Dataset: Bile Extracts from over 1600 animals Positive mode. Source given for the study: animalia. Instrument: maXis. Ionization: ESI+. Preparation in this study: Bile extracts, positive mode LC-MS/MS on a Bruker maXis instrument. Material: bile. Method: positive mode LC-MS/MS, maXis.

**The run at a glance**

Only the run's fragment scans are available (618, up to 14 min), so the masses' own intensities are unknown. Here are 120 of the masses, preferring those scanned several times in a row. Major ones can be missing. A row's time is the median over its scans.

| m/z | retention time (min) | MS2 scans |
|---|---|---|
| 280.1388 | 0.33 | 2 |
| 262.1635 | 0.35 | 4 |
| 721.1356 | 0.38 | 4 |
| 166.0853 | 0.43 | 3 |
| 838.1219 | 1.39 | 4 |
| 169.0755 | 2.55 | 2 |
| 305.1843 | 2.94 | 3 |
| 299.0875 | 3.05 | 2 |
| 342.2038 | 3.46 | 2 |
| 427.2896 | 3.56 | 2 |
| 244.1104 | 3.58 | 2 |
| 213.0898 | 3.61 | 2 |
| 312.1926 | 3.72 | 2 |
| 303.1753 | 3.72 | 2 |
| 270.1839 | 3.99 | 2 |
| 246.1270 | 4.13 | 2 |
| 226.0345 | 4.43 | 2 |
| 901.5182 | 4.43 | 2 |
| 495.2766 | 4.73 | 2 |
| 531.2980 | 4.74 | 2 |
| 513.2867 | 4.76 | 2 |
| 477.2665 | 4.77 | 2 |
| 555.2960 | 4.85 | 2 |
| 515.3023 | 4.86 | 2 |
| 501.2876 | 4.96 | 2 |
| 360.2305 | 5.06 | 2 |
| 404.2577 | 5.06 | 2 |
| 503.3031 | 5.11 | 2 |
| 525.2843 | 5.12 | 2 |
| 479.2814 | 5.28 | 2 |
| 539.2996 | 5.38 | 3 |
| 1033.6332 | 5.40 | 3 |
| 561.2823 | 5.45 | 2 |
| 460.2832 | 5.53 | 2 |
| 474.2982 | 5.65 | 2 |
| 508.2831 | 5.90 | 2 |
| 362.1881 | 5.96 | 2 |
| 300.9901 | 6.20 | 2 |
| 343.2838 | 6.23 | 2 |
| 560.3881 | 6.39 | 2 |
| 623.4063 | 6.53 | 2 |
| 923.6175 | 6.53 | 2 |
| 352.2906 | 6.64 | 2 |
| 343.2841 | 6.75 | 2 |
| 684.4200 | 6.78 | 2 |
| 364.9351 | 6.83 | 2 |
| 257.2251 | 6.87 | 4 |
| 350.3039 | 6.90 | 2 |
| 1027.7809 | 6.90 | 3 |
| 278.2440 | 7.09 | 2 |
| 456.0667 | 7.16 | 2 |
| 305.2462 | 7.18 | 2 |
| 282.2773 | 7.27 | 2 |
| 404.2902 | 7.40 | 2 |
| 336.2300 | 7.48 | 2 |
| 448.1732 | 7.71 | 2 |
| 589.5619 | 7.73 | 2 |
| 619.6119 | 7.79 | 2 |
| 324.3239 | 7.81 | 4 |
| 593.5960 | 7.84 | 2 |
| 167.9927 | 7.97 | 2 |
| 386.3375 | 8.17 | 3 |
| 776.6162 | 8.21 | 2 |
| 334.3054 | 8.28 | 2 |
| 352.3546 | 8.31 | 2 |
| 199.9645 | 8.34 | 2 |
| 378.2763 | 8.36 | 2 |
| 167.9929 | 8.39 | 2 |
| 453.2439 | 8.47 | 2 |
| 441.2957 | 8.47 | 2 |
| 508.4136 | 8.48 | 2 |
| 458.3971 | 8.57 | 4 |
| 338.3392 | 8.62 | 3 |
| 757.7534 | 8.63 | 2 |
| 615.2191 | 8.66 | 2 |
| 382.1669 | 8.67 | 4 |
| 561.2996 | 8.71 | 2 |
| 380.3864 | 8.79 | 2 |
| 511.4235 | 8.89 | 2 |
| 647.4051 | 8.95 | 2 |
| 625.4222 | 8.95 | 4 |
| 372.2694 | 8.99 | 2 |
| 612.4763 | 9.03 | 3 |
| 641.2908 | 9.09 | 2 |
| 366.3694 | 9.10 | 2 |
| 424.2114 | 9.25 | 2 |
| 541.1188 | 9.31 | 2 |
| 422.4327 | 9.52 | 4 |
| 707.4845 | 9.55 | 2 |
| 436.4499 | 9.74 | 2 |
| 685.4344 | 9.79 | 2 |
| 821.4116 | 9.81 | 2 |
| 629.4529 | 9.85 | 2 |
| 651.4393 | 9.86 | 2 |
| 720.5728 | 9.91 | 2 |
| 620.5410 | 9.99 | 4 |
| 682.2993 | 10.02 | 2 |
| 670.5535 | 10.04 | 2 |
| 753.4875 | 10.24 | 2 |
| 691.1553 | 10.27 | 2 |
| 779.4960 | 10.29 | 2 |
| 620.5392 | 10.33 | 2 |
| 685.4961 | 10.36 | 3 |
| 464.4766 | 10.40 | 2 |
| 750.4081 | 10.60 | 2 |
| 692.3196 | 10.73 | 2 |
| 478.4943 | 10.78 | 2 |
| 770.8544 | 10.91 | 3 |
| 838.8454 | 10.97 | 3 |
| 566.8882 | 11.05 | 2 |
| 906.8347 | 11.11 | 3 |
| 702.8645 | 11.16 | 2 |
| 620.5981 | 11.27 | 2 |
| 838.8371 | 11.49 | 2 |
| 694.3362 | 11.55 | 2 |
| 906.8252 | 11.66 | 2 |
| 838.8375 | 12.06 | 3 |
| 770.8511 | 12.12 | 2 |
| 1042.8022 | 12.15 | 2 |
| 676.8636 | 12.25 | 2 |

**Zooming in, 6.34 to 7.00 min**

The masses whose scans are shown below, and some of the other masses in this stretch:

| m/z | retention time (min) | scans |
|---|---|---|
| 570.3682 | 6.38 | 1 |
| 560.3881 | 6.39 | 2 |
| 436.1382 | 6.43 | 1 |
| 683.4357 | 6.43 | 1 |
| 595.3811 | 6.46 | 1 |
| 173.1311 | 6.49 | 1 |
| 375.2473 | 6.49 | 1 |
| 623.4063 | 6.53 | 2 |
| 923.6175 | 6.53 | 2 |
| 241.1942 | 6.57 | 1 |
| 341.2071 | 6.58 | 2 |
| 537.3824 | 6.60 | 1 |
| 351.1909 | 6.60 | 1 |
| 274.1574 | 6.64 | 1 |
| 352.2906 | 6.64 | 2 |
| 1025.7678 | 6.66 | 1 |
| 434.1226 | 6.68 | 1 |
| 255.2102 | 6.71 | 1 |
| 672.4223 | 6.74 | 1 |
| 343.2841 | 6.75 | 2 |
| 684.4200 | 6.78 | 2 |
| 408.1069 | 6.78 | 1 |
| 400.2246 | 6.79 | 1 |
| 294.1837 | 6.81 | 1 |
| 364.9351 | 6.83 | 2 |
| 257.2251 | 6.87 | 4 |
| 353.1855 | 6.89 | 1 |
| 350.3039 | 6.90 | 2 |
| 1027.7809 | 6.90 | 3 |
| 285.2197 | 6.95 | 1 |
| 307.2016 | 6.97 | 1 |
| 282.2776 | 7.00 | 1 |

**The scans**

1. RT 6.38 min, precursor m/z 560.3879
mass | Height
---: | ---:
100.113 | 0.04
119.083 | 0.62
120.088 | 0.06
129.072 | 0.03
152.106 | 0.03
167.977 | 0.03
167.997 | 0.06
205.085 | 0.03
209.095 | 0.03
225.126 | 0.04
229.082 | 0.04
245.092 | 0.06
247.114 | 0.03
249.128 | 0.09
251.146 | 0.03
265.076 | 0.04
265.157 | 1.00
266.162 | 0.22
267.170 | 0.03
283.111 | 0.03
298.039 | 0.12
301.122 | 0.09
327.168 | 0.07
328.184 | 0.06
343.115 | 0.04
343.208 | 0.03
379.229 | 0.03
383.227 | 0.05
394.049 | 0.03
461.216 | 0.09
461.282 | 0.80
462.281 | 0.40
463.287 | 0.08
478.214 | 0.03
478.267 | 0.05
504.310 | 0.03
Best ion formula, uncertain: C30H55O9+. The selected precursor is its M+1 isotope peak.

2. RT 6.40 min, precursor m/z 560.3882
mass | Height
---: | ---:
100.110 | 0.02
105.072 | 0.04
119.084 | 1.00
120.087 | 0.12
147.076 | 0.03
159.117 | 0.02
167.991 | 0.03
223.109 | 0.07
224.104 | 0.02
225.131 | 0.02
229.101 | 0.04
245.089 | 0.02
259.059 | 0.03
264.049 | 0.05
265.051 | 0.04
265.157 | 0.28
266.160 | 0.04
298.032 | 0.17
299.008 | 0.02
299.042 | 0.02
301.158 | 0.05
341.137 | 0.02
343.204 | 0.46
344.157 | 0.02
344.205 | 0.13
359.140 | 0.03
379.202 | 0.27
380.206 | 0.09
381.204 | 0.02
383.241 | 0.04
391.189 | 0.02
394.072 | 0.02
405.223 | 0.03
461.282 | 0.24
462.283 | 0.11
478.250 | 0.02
Best ion formula, uncertain: C30H55O9+. The selected precursor is its M+1 isotope peak.

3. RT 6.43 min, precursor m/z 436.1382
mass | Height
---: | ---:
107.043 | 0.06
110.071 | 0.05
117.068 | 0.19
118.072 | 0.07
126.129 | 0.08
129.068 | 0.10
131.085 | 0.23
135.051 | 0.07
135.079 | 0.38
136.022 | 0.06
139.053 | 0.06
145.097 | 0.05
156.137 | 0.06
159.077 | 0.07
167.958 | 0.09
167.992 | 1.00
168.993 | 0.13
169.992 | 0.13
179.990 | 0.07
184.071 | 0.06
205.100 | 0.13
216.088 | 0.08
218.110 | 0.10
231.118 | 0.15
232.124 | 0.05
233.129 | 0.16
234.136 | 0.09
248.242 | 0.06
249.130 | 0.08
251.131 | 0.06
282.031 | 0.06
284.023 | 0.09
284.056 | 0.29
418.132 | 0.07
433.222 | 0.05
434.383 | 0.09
Small ions: 126.129 C8H16N+. Candidate ion formulas, none certain: C19H27NNaO7S+ 0.11. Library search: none.

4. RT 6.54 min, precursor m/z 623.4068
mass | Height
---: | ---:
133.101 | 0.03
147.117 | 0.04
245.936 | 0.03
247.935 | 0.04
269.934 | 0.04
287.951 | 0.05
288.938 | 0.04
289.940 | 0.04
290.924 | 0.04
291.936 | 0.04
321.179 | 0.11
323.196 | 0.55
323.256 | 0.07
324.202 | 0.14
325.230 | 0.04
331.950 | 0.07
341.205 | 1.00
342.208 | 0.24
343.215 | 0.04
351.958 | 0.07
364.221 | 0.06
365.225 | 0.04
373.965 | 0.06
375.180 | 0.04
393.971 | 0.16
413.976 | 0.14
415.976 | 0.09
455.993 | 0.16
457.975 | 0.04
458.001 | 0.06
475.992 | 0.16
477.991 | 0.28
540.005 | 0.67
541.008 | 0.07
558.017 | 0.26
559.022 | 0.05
Best ion formula, uncertain: C35H57O9+. The selected precursor is its M+2 isotope peak.

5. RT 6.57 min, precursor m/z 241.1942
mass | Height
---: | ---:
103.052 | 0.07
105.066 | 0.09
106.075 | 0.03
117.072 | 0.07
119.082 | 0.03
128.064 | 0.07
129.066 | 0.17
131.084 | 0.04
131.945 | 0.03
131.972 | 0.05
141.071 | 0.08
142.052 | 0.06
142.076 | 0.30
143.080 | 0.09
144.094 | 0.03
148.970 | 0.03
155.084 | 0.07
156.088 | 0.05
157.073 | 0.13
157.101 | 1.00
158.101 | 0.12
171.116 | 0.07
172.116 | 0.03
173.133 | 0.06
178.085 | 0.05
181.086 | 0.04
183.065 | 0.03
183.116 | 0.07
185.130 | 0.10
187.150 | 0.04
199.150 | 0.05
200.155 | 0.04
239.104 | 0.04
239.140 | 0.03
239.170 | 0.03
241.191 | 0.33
Candidate ion formulas, none certain: C18H25+ 0.77. If C18H25+: peaks explained: 199.150 C15H19+, 183.116 C14H15+, 173.133 C13H17+, 171.116 C13H15+, 157.101 C12H13+, 155.084 C12H11+, 141.071 C11H9+. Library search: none.

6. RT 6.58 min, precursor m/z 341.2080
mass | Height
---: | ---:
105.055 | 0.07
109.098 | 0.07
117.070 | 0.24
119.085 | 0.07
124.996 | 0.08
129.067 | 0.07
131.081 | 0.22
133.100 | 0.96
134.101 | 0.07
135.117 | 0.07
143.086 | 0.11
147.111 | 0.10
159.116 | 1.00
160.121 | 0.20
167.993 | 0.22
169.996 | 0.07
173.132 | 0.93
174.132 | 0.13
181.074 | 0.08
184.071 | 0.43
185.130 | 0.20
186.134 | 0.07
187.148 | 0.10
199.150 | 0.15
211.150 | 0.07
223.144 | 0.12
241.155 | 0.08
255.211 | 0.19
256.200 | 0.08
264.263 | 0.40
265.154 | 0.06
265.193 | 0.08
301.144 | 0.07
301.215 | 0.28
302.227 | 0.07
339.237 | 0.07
Small ions: 147.111 C6H15N2O2+, 135.117 C10H15+, 119.085 C9H11+, 117.070 C9H9+. No confident formula. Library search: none.

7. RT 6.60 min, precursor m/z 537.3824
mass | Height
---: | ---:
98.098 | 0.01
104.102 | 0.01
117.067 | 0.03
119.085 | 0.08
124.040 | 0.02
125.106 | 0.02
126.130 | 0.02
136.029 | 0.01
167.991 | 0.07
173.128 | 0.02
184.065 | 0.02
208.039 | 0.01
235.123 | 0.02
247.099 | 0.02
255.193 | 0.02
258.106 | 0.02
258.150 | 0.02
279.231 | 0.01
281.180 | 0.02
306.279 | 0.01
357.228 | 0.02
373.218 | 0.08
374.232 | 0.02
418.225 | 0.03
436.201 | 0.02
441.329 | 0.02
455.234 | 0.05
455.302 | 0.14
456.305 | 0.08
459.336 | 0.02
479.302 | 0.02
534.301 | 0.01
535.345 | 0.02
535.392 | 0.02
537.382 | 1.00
Mass differences fit C6H6 to 459.336. Small ions: 98.098 C6H12N+. No confident formula. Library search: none.

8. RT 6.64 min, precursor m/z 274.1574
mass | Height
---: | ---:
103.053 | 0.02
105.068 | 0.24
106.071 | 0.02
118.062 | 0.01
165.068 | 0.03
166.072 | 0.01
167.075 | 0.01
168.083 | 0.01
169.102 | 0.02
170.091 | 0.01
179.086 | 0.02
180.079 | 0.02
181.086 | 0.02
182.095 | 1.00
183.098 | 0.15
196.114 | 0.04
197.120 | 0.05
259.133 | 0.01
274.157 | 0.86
Likely formula C20H19N ([M+H]+, ion C20H20N+). Likely class: Benzene and substituted derivatives.
Peak formulas, by exact mass: 274.157 C20H20N+ precursor; 182.095 C13H12N+ (C7H8 lost); 105.068 C8H9+ (C12H11N lost)

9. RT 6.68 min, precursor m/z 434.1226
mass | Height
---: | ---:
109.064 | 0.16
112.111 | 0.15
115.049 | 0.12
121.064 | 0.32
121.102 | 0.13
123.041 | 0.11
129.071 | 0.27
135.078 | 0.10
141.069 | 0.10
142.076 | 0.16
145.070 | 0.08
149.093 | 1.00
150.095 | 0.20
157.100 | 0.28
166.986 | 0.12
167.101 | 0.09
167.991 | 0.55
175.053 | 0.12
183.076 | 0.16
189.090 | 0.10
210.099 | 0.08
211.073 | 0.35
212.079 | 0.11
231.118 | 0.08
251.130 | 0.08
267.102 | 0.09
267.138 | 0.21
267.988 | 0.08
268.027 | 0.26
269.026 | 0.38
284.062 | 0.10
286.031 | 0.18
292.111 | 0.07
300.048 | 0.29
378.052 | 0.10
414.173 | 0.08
Small ions: 121.102 C9H13+, 115.049 C4H7N2O2+, 112.111 C7H14N+. No confident formula. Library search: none.

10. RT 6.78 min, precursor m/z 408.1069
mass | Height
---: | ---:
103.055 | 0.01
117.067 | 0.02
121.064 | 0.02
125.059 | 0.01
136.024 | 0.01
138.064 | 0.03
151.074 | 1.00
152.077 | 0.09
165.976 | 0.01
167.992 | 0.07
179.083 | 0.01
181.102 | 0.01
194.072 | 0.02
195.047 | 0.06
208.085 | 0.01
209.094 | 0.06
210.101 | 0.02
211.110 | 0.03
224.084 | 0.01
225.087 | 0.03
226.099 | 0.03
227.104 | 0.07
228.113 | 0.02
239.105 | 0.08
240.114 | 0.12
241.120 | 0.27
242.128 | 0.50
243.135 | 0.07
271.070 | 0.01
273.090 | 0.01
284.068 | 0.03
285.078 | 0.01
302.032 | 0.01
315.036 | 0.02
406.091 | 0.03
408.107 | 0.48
Candidate ion formulas, none certain: C14H22N3O9S+ 0.12. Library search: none.

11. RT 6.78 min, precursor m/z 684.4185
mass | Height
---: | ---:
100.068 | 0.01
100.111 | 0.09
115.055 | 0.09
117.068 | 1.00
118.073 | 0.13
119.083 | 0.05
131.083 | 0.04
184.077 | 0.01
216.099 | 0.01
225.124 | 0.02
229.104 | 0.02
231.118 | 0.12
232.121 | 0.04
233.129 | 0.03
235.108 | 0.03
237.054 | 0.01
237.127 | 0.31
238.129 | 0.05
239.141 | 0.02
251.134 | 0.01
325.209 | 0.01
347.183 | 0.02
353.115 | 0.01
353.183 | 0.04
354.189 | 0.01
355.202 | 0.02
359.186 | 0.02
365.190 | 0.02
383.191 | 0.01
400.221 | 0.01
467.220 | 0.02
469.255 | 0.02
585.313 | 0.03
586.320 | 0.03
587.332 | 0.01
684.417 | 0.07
Tentatively the lipid PS O-28:2 (C34H64NO9P, [M+Na]+). This ion alone may not settle the call.
Peak formulas, by exact mass: 684.417 C34H64NNaO9P+ precursor; 115.055 C9H7+; 100.111 C6H14N+

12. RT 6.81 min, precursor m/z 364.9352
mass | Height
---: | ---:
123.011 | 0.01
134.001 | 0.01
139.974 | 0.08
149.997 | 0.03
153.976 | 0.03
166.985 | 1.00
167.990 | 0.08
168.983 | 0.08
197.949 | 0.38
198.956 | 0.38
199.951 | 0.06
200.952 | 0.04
Reads as inorganic or metal-containing ion.

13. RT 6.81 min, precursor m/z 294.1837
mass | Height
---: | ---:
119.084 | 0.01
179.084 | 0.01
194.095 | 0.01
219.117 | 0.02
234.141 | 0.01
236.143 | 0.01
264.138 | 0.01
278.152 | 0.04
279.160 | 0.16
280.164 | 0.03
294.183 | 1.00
Best ion formula, uncertain: C20H24NO+.
Peak formulas, by exact mass: 294.183 C20H24NO+ precursor; 278.152 C19H20NO+ (CH4 lost); 264.138 C18H18NO+ (C2H6 lost); 236.143 C17H18N+ (C3H6O lost); 219.117 C17H15+ (C3H9NO lost); 194.095 C14H12N+ (C6H12O lost); 179.084 C14H11+ (C6H13NO lost); 119.084 C9H11+ (C11H13NO lost)

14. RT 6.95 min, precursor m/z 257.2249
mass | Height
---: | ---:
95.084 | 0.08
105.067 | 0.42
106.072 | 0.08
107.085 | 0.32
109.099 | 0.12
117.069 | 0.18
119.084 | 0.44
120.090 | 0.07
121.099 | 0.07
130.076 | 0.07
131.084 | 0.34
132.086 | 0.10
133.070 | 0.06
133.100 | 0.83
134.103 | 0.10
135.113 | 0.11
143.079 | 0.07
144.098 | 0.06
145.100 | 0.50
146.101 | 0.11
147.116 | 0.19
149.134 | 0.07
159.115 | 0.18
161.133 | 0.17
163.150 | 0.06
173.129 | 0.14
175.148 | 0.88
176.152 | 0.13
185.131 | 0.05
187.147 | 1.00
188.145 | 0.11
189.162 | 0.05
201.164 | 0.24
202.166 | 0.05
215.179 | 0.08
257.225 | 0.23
Ion formula C19H29+; adduct and structure open.
Peak formulas, by exact mass: 257.225 C19H29+ precursor; 215.179 C16H23+ (C3H6 lost); 201.164 C15H21+ (C4H8 lost); 187.147 C14H19+ (C5H10 lost); 185.131 C14H17+ (C5H12 lost); 175.148 C13H19+ (C6H10 lost); 161.133 C12H17+ (C7H12 lost); 149.134 C11H17+ (C8H12 lost); 147.116 C11H15+ (C8H14 lost); 145.100 C11H13+ (C8H16 lost); 133.100 C10H13+ (C9H16 lost); 131.084 C10H11+ (C9H18 lost); 117.069 C9H9+ (C10H20 lost); 107.085 C8H11+ (C11H18 lost); 95.084 C7H11+ (C12H18 lost)

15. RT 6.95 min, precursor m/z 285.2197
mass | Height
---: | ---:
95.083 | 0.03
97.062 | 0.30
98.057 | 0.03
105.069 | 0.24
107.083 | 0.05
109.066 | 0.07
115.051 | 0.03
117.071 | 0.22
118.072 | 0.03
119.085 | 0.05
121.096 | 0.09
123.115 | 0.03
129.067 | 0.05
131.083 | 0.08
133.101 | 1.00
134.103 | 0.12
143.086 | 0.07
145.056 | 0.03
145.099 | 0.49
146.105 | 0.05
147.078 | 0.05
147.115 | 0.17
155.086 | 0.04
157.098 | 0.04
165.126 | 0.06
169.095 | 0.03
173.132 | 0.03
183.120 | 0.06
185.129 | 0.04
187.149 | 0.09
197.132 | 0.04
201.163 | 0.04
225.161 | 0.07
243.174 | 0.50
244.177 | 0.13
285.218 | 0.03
Ion formula C20H29O+; adduct and structure open. Likely class: Prenol lipids.
Peak formulas, by exact mass: 285.218 C20H29O+ precursor; 243.174 C17H23O+ (C3H6 lost); 187.149 C14H19+ (C6H10O lost); 165.126 C11H17O+ (C9H12 lost); 145.099 C11H13+ (C9H16O lost); 143.086 C11H11+ (C9H18O lost); 133.101 C10H13+ (C10H16O lost); 119.085 C9H11+ (C11H18O lost); 117.071 C9H9+ (C11H20O lost); 105.069 C8H9+ (C12H20O lost)

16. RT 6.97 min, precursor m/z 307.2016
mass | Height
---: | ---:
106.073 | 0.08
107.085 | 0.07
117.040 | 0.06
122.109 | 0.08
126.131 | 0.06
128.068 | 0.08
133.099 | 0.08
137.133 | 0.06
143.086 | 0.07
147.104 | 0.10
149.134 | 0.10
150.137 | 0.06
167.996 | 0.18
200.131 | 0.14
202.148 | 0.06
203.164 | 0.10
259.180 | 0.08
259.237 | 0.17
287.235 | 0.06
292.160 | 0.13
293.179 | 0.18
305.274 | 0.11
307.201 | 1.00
Ion formula C20H28NaO+; adduct and structure open. This ion alone may not settle the call.

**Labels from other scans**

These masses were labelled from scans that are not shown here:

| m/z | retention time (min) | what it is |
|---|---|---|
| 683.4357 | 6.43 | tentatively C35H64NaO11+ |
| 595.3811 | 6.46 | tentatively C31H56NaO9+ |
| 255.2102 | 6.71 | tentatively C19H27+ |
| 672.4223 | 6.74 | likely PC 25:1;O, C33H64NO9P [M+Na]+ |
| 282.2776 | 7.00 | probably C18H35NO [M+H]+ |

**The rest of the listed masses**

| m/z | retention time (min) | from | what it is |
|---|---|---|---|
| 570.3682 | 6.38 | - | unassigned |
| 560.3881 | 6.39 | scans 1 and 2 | perhaps an isotope peak of C30H55O9+ |
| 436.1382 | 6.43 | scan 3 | unassigned |
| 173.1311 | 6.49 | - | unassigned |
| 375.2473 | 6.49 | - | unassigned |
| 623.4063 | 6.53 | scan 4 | perhaps an isotope peak of C35H57O9+ |
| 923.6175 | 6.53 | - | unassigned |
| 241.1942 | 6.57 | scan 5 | unassigned |
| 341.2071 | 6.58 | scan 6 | unassigned |
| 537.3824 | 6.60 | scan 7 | unassigned |
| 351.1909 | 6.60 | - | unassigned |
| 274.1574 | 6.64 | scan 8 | probably C20H19N [M+H]+ |
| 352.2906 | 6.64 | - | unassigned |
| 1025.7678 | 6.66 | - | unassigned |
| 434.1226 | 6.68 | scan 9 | unassigned |
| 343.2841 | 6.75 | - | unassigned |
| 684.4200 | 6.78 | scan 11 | tentatively PS O-28:2, C34H64NO9P [M+Na]+ |
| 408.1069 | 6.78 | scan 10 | unassigned |
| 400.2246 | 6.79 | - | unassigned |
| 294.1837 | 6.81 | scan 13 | tentatively C20H24NO+ |
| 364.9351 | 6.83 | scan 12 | probably an inorganic or metal-containing ion |
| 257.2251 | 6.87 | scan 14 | C19H29+ |
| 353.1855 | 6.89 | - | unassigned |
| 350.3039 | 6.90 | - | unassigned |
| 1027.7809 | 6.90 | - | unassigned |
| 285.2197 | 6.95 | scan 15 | C20H29O+ |
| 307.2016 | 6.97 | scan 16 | probably C20H28NaO+ |